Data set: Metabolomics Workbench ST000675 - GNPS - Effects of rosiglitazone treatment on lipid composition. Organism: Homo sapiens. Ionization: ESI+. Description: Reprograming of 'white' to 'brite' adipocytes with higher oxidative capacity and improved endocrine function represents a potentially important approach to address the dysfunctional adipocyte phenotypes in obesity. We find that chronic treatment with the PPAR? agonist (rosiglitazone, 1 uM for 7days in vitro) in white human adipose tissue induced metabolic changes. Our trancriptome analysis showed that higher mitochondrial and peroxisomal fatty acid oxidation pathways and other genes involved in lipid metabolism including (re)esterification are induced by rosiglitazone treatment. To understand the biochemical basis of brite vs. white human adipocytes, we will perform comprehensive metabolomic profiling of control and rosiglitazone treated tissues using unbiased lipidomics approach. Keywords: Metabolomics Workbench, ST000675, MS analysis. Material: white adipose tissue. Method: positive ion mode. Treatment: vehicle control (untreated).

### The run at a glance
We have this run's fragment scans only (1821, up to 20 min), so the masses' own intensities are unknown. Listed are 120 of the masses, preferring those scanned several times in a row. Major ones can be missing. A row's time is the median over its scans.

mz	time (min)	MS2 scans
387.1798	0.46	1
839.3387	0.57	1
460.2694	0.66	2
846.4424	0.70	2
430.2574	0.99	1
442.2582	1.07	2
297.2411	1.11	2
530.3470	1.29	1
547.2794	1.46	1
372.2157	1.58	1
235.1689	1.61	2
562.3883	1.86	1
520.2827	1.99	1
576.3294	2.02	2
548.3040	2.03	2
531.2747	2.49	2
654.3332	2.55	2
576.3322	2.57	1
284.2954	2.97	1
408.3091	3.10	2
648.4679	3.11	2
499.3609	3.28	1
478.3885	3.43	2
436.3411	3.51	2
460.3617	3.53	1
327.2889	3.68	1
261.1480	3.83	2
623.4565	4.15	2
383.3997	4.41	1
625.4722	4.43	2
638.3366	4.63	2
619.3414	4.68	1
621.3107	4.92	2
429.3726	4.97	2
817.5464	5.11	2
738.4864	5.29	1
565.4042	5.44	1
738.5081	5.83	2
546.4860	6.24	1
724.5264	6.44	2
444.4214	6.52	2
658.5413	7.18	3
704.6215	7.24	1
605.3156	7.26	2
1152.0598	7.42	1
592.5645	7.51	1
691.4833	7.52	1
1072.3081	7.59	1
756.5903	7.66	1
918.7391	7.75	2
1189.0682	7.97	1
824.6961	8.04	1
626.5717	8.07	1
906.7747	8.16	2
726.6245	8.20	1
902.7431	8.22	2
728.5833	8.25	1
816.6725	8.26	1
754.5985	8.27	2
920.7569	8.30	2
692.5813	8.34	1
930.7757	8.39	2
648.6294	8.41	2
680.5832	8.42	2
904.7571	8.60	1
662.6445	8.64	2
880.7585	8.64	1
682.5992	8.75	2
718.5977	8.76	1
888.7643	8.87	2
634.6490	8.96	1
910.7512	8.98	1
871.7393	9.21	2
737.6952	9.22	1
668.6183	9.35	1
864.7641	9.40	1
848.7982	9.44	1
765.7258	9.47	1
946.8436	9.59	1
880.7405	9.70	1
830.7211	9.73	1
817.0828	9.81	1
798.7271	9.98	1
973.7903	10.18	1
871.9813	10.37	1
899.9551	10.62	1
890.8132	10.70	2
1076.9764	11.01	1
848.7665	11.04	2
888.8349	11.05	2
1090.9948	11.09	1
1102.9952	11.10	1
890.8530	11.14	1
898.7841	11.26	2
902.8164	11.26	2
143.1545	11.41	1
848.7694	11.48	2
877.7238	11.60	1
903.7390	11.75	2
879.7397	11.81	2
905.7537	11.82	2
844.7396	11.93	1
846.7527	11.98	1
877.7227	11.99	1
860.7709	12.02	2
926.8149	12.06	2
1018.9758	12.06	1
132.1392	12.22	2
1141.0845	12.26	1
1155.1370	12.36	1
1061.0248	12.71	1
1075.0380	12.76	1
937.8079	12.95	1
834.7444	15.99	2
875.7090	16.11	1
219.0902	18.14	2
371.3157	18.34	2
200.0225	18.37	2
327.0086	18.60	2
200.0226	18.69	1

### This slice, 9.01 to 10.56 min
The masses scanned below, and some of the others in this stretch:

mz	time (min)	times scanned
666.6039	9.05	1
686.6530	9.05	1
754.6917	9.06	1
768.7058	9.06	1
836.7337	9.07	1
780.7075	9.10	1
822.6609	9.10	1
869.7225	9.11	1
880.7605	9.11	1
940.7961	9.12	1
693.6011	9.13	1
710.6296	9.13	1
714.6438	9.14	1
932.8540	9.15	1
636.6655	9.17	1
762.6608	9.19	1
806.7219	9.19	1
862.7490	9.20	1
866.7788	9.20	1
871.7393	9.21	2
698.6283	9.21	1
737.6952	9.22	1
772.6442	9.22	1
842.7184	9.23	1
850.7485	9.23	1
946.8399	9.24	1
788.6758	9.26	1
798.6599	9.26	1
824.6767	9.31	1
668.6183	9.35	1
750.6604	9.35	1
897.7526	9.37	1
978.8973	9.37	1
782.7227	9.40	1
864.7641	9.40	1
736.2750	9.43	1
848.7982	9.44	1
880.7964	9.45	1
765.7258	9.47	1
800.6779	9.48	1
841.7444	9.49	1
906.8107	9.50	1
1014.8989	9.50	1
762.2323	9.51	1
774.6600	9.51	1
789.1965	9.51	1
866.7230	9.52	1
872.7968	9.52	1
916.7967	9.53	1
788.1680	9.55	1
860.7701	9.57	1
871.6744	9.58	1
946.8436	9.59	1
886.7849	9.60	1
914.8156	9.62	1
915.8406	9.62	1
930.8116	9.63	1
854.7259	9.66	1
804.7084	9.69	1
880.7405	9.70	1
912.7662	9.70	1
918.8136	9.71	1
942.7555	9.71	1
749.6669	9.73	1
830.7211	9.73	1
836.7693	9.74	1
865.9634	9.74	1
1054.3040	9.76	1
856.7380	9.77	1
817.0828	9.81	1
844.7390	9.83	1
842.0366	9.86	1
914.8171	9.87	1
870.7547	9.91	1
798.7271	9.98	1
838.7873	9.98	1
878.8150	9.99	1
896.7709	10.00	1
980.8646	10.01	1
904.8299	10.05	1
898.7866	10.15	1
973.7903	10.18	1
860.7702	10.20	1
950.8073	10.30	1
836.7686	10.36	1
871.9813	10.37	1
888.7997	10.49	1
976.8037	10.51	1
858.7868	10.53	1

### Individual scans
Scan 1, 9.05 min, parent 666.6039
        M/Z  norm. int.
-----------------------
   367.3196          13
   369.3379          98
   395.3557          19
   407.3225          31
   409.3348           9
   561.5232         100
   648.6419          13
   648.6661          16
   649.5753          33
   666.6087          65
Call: Ion formula C41H80NO5+; adduct and structure open. This ion alone may not settle the call. Estimated probability 0.94.
Peaks:
666.6087 = precursor
649.5753 = C41H77O5+
561.5232 = C37H69O3+
409.3348 = C25H45O4+
395.3557 = C25H47O3+
369.3379 = C23H45O3+
367.3196 = C23H43O3+

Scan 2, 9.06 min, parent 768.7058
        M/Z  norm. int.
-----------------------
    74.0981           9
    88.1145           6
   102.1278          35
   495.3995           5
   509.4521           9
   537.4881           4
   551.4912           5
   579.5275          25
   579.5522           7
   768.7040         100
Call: Ion formula probably C47H94NO6+. A better scan would help confirm this. Estimated probability 0.74.
Peaks:
768.7040 = precursor
537.4881 = C34H65O4+

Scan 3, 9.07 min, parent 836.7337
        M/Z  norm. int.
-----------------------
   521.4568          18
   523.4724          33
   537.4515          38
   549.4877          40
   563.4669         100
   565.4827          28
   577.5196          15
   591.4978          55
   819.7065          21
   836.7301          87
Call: C51H98NO7+; most likely C51H94O7 as [M+NH4]+. No structure assigned. Estimated probability 0.99.
Peaks:
836.7301 = precursor
819.7065 = C51H95O7+
591.4978 = C37H67O5+
577.5196 = C37H69O4+
565.4827 = C35H65O5+
563.4669 = C35H63O5+
549.4877 = C35H65O4+
537.4515 = C33H61O5+
523.4724 = C33H63O4+
521.4568 = C33H61O4+

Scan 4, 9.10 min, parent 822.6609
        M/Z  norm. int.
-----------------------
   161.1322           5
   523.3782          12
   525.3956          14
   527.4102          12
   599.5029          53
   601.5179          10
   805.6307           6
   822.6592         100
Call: C52H88NO6+; most likely C52H84O6 as [M+NH4]+. No structure assigned. Estimated probability 0.88.
Peaks:
822.6592 = precursor
601.5179 = C39H69O4+
599.5029 = C39H67O4+
527.4102 = C34H55O4+
525.3956 = C34H53O4+
523.3782 = C34H51O4+
161.1322 = C12H17+

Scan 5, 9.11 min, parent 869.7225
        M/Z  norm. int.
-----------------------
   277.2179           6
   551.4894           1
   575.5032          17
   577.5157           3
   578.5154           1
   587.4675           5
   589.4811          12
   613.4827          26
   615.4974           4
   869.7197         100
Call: Ion formula probably C55H97O7+.
Peaks:
869.7197 = precursor
615.4974 = C39H67O5+
613.4827 = C39H65O5+
589.4811 = C37H65O5+
587.4675 = C37H63O5+
575.5032 = C37H67O4+
277.2179 = C18H29O2+

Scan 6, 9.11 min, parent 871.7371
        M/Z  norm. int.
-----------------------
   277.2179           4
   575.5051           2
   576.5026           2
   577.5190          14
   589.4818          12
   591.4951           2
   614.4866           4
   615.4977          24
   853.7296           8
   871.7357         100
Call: Ion formula probably C55H99O7+.
Peaks:
871.7357 = precursor
853.7296 = C55H97O6+
615.4977 = C39H67O5+
589.4818 = C37H65O5+
577.5190 = C37H69O4+
575.5051 = C37H67O4+
277.2179 = C18H29O2+

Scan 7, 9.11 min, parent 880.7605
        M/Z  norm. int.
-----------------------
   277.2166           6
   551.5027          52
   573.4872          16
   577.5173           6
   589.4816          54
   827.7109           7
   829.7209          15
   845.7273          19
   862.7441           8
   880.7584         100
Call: Ion formula C53H102NO8+; adduct and structure open. Estimated probability 0.90.
Peaks:
880.7584 = precursor
845.7273 = C53H97O7+
829.7209 = C52H95NO6+•
827.7109 = C53H95O6+
577.5173 = C37H69O4+
551.5027 = C35H67O4+
277.2166 = C18H29O2+

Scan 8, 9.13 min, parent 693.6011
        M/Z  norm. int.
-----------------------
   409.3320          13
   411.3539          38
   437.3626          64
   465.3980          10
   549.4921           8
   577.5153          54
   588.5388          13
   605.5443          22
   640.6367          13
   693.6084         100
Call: Ion formula C43H81O6+; adduct and structure open. This ion alone may not settle the call.

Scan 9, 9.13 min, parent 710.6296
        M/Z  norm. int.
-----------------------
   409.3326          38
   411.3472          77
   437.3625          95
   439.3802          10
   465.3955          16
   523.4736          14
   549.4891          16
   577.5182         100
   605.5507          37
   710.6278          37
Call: triacylglycerol; TG 40:1; C43H80O6; [M+NH4]+.
Peaks:
710.6278 = precursor
605.5507 = C39H73O4+
577.5182 = C37H69O4+
549.4891 = C35H65O4+
523.4736 = C33H63O4+
465.3955 = C29H53O4+
439.3802 = C27H51O4+
437.3625 = C27H49O4+
411.3472 = C25H47O4+
409.3326 = C25H45O4+

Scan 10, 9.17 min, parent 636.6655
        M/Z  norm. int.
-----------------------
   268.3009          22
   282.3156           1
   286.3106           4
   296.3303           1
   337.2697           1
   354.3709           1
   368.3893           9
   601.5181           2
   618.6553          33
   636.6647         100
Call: Tentatively N-[(2S,3R)-3-hydroxyoctadecan-2-yl]tetracosanamide, CCCCCCCCCCCCCCCCCCCCCCCC(=O)NC(C)C(O)CCCCCCCCCCCCCCC or a related isomer (C42H85NO2, [M+H]+). Estimated probability 0.53.
Peaks:
636.6647 = precursor
618.6553 = C42H84NO+
368.3893 = C24H50NO+
296.3303 = C20H42N+
286.3106 = C18H40NO+
268.3009 = C18H38N+

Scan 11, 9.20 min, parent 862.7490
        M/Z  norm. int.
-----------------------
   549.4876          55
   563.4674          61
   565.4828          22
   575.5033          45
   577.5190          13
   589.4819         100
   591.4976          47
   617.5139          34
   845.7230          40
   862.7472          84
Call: C53H100NO7+; most likely C53H96O7 as [M+NH4]+. No structure assigned. Estimated probability 0.99. Likely class: Glycerolipids.
Peaks:
862.7472 = precursor
845.7230 = C53H97O7+
617.5139 = C39H69O5+
591.4976 = C37H67O5+
589.4819 = C37H65O5+
577.5190 = C37H69O4+
575.5033 = C37H67O4+
565.4828 = C35H65O5+
563.4674 = C35H63O5+
549.4876 = C35H65O4+

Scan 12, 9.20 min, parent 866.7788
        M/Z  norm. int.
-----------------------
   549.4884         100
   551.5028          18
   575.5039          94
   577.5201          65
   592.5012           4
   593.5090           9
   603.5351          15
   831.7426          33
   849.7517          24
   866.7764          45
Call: C53H104NO7+; most likely C53H100O7 as [M+NH4]+. No structure assigned. Estimated probability 0.98.
Peaks:
866.7764 = precursor
849.7517 = C53H101O7+
831.7426 = C53H99O6+
577.5201 = C37H69O4+
551.5028 = C35H67O4+
549.4884 = C35H65O4+

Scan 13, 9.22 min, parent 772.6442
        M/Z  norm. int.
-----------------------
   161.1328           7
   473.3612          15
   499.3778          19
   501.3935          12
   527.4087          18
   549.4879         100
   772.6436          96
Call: Ion formula probably C48H86NO6+.
Peaks:
772.6436 = precursor
549.4879 = C35H65O4+
527.4087 = C34H55O4+
501.3935 = C32H53O4+
499.3778 = C32H51O4+
473.3612 = C30H49O4+
161.1328 = C12H17+

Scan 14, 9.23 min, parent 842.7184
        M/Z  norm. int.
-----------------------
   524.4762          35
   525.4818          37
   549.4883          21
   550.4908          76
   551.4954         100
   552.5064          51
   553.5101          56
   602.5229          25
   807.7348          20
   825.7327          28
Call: Ion formula probably C51H97NNaO6+. This ion alone may not settle the call. Estimated probability 0.84.

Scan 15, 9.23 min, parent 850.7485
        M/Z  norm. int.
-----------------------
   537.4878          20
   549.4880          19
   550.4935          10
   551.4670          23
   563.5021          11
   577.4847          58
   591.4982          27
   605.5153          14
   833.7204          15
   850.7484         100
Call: Ion formula probably C52H100NO7+.
Peaks:
850.7484 = precursor
833.7204 = C52H97O7+
605.5153 = C38H69O5+
591.4982 = C37H67O5+
577.4847 = C36H65O5+
563.5021 = C36H67O4+
551.4670 = C34H63O5+
549.4880 = C35H65O4+
537.4878 = C34H65O4+

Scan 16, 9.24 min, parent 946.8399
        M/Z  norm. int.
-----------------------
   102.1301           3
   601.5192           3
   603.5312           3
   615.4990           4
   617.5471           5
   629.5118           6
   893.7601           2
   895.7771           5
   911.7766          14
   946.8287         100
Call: No formula scored well. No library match.

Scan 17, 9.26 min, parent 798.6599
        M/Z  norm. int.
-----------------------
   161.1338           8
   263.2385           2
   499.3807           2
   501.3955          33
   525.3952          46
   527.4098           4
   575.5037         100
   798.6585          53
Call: Ion formula probably C50H88NO6+.
Peaks:
798.6585 = precursor
575.5037 = C37H67O4+
527.4098 = C34H55O4+
525.3952 = C34H53O4+
501.3955 = C32H53O4+
161.1338 = C12H17+

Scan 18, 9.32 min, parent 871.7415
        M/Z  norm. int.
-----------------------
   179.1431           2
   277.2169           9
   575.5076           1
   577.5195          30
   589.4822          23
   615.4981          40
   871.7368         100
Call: Appears at about the same time as scan 12, and the two masses fit one molecule, C53H100O7, as [M+NH4]+ there and [M+Na]+ here. Without that clue: Ion formula probably C55H99O7+.
Peaks:
871.7368 = precursor
615.4981 = C39H67O5+
589.4822 = C37H65O5+
577.5195 = C37H69O4+
277.2169 = C18H29O2+
179.1431 = C12H19O+

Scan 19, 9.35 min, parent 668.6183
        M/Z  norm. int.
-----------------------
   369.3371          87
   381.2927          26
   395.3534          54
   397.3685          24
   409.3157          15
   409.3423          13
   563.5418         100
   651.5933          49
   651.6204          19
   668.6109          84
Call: Losses from the precursor: NH3 to 651.5933. Tentative formulas, best first: C41H82NO5+, score 0.88. If right, neutral C41H78O5, [M+NH4]+. If C41H82NO5+: assigned product ions: 651.5933 C41H79O5+, 563.5418 C37H71O3+, 397.3685 C25H49O3+, 395.3534 C25H47O3+, 369.3371 C23H45O3+. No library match.

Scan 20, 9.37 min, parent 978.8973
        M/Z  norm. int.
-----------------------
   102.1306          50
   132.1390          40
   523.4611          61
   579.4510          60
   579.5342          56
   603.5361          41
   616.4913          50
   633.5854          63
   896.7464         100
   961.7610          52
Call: By mass alone: 132.1390 C7H18NO+. No formula scored well. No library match.

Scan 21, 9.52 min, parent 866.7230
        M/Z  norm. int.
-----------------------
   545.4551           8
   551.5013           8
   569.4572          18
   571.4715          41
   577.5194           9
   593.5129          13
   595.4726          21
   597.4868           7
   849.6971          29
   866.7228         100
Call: [M+NH4]+ of TG 52:7, C55H92O6 (rule-based lipid annotation).
Peaks:
866.7228 = precursor
849.6971 = C55H93O6+
597.4868 = C39H65O4+
595.4726 = C39H63O4+
593.5129 = C37H69O5+
577.5194 = C37H69O4+
571.4715 = C37H63O4+
569.4572 = C37H61O4+
545.4551 = C35H61O4+

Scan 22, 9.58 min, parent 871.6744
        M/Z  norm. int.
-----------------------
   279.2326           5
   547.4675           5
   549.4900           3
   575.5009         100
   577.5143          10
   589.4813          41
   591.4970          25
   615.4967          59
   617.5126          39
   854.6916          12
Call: Comes out with scan 21, and together they fit one molecule, C55H92O6, as [M+NH4]+ there and [M+Na]+ here. That would make the ion C55H92NaO6+.
Peaks:
575.5009 = C35H68NaO4+
279.2326 = C18H31O2+

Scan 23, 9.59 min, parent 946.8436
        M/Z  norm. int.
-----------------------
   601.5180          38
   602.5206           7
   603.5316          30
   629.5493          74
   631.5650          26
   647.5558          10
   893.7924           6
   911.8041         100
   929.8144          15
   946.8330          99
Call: Ion formula probably C59H112NO7+.
Peaks:
929.8144 = C59H109O7+
911.8041 = C59H107O6+
893.7924 = C59H105O5+
631.5650 = C41H75O4+
629.5493 = C41H73O4+
601.5180 = C39H69O4+

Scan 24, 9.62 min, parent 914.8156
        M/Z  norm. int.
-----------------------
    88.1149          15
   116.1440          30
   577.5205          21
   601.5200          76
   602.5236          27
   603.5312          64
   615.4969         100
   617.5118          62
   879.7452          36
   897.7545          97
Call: Ion formula probably C58H108NO6+. Estimated probability 0.60.
Peaks:
617.5118 = C39H69O5+
615.4969 = C39H67O5+
601.5200 = C39H69O4+
577.5205 = C37H69O4+

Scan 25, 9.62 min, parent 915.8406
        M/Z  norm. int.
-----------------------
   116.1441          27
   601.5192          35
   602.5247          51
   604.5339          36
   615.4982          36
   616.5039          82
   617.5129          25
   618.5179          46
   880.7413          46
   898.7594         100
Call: Ion formula probably C59H111O6+.

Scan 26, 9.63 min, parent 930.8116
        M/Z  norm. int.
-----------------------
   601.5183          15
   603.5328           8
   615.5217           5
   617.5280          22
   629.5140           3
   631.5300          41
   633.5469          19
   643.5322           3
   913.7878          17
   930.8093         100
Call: Losses from the precursor: NH3 to 913.7878. No formula scored well. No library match. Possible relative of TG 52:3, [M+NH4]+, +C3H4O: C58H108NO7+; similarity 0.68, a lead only.

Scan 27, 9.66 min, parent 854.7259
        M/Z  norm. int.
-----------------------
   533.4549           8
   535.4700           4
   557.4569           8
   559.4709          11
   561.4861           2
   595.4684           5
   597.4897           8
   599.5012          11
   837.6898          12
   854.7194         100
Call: Ion formula C54H96NO6+; adduct and structure open. Estimated probability 0.98. Likely class: Glycerolipids.
Peaks:
854.7194 = precursor
599.5012 = C39H67O4+
597.4897 = C39H65O4+
561.4861 = C36H65O4+
559.4709 = C36H63O4+
557.4569 = C36H61O4+
533.4549 = C34H61O4+

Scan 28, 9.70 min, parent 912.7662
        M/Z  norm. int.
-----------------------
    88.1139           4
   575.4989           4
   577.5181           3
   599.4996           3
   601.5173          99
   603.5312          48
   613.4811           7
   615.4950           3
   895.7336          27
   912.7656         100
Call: Ion formula probably C57H102NO7+.
Peaks:
912.7656 = precursor
613.4811 = C39H65O5+
601.5173 = C39H69O4+

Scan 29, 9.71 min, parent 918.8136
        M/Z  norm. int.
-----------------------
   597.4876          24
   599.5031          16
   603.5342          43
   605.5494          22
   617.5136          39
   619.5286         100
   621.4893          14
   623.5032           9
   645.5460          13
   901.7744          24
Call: Ion formula probably C57H108NO7+.
Peaks:
645.5460 = C41H73O5+
619.5286 = C39H71O5+
617.5136 = C39H69O5+
605.5494 = C39H73O4+
603.5342 = C39H71O4+

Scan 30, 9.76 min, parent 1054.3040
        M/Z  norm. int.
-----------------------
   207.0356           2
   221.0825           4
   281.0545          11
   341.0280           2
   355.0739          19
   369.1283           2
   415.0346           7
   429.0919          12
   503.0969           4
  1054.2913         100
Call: Reads as siloxane background ion. Estimated probability 0.95.

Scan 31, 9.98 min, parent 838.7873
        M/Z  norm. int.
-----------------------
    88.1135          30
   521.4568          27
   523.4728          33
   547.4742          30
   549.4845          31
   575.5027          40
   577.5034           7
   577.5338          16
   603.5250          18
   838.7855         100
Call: Ion formula probably C52H104NO6+.

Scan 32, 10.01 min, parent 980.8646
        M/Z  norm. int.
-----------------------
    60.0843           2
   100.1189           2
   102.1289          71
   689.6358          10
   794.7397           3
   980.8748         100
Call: Ion formula probably C63H114NO6+. Estimated probability 0.81.
Peaks:
980.8748 = precursor
794.7397 = C53H96NO3+
689.6358 = C44H83NO4+•

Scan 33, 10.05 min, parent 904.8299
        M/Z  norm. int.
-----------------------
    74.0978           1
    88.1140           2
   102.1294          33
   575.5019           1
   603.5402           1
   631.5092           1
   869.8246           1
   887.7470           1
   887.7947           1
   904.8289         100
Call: Ion formula probably C57H108NO6+. The selected precursor is its M+2 isotope peak.

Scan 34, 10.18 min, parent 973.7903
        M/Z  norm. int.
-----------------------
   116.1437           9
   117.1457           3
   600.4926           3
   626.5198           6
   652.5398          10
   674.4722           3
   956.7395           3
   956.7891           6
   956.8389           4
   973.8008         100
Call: By mass alone: 116.1437 C7H18N+. No formula scored well. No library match.

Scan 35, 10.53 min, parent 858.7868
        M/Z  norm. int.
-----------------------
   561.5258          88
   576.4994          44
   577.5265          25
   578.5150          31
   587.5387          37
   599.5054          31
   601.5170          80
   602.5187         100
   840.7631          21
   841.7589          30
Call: Ion formula probably C55H104NO5+. Estimated probability 0.84. Likely class: Glycerolipids.
Peaks:
840.7631 = C55H100O5+•
602.5187 = C38H68NO4+
601.5170 = C39H69O4+
587.5387 = C39H71O3+
578.5150 = C36H68NO4+
576.4994 = C36H66NO4+
561.5258 = C37H69O3+

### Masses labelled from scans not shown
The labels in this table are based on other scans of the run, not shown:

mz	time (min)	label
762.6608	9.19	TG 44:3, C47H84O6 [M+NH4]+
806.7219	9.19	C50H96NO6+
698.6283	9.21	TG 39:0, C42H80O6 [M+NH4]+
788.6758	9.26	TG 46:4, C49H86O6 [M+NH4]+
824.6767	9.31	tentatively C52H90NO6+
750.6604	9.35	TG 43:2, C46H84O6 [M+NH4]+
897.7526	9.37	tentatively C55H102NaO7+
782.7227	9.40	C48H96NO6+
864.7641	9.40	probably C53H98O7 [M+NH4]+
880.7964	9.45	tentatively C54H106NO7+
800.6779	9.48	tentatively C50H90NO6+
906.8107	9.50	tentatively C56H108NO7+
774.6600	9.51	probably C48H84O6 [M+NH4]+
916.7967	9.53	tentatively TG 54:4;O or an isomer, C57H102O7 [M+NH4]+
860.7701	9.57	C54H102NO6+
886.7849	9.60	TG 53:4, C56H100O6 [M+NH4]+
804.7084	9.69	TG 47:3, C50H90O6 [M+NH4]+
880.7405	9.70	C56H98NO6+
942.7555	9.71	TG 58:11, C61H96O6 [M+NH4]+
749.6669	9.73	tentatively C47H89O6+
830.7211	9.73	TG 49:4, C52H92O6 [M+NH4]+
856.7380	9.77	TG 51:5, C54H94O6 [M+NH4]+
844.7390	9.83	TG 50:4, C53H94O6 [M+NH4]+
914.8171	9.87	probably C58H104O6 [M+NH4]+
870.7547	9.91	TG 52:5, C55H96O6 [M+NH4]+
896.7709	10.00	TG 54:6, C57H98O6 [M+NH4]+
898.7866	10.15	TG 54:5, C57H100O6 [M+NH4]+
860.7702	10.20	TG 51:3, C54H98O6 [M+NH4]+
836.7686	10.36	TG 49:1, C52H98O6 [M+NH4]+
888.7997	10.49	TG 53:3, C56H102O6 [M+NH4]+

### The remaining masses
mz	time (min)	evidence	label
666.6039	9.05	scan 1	probably C41H80NO5+
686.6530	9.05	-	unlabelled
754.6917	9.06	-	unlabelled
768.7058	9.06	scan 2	tentatively C47H94NO6+
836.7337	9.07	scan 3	probably C51H94O7 [M+NH4]+
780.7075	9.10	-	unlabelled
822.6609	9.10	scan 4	probably C52H84O6 [M+NH4]+
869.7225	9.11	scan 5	tentatively C55H97O7+
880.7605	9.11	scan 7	C53H102NO8+
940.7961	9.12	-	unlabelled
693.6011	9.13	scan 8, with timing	probably [M+H]+ of the molecule that gives 710.6296 (TG 40:1)
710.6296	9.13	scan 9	TG 40:1, C43H80O6 [M+NH4]+
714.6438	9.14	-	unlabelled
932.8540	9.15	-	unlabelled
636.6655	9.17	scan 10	tentatively N-[(2S,3R)-3-hydroxyoctadecan-2-yl]tetracosanamide or an isomer, C42H85NO2 [M+H]+
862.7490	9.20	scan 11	probably C53H96O7 [M+NH4]+
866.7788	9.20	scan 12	probably C53H100O7 [M+NH4]+
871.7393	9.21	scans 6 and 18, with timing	tentatively C55H99O7+, though it may just be [M+Na]+ of the molecule that gives 866.7788 (C53H100O7)
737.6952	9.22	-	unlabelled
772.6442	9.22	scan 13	tentatively C48H86NO6+
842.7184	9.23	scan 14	tentatively C51H97NNaO6+
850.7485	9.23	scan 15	tentatively C52H100NO7+
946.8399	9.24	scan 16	unlabelled
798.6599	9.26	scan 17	tentatively C50H88NO6+
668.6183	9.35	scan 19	unlabelled
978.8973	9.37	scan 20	unlabelled
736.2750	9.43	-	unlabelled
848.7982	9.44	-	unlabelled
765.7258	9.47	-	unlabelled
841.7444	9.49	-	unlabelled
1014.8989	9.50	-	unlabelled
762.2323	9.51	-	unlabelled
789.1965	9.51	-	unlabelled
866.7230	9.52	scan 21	TG 52:7, C55H92O6 [M+NH4]+
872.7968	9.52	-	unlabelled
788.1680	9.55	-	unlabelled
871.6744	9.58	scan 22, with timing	probably [M+Na]+ of the molecule that gives 866.7230 (TG 52:7)
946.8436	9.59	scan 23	tentatively C59H112NO7+
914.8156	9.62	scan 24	tentatively C58H108NO6+
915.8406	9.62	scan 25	tentatively C59H111O6+
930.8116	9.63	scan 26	unlabelled
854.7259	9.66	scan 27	C54H96NO6+
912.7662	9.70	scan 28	tentatively C57H102NO7+
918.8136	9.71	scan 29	tentatively C57H108NO7+
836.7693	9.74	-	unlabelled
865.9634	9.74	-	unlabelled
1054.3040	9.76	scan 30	probably a siloxane background ion
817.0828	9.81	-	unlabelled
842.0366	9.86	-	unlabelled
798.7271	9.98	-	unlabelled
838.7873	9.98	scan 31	tentatively C52H104NO6+
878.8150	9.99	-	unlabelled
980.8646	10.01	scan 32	tentatively C63H114NO6+
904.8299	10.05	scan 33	perhaps an isotope peak of C57H108NO6+
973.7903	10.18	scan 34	unlabelled
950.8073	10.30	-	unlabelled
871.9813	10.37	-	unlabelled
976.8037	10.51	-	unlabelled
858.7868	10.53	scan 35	tentatively C55H104NO5+

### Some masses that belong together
- At 9.13 min, 2 masses probably come from one molecule, TG 40:1 (C43H80O6): 710.6296 [M+NH4]+ and 693.6011 [M+H]+.
- At 9.52 min, 2 masses probably come from one molecule, TG 52:7 (C55H92O6): 866.7230 [M+NH4]+ and 871.6744 [M+Na]+.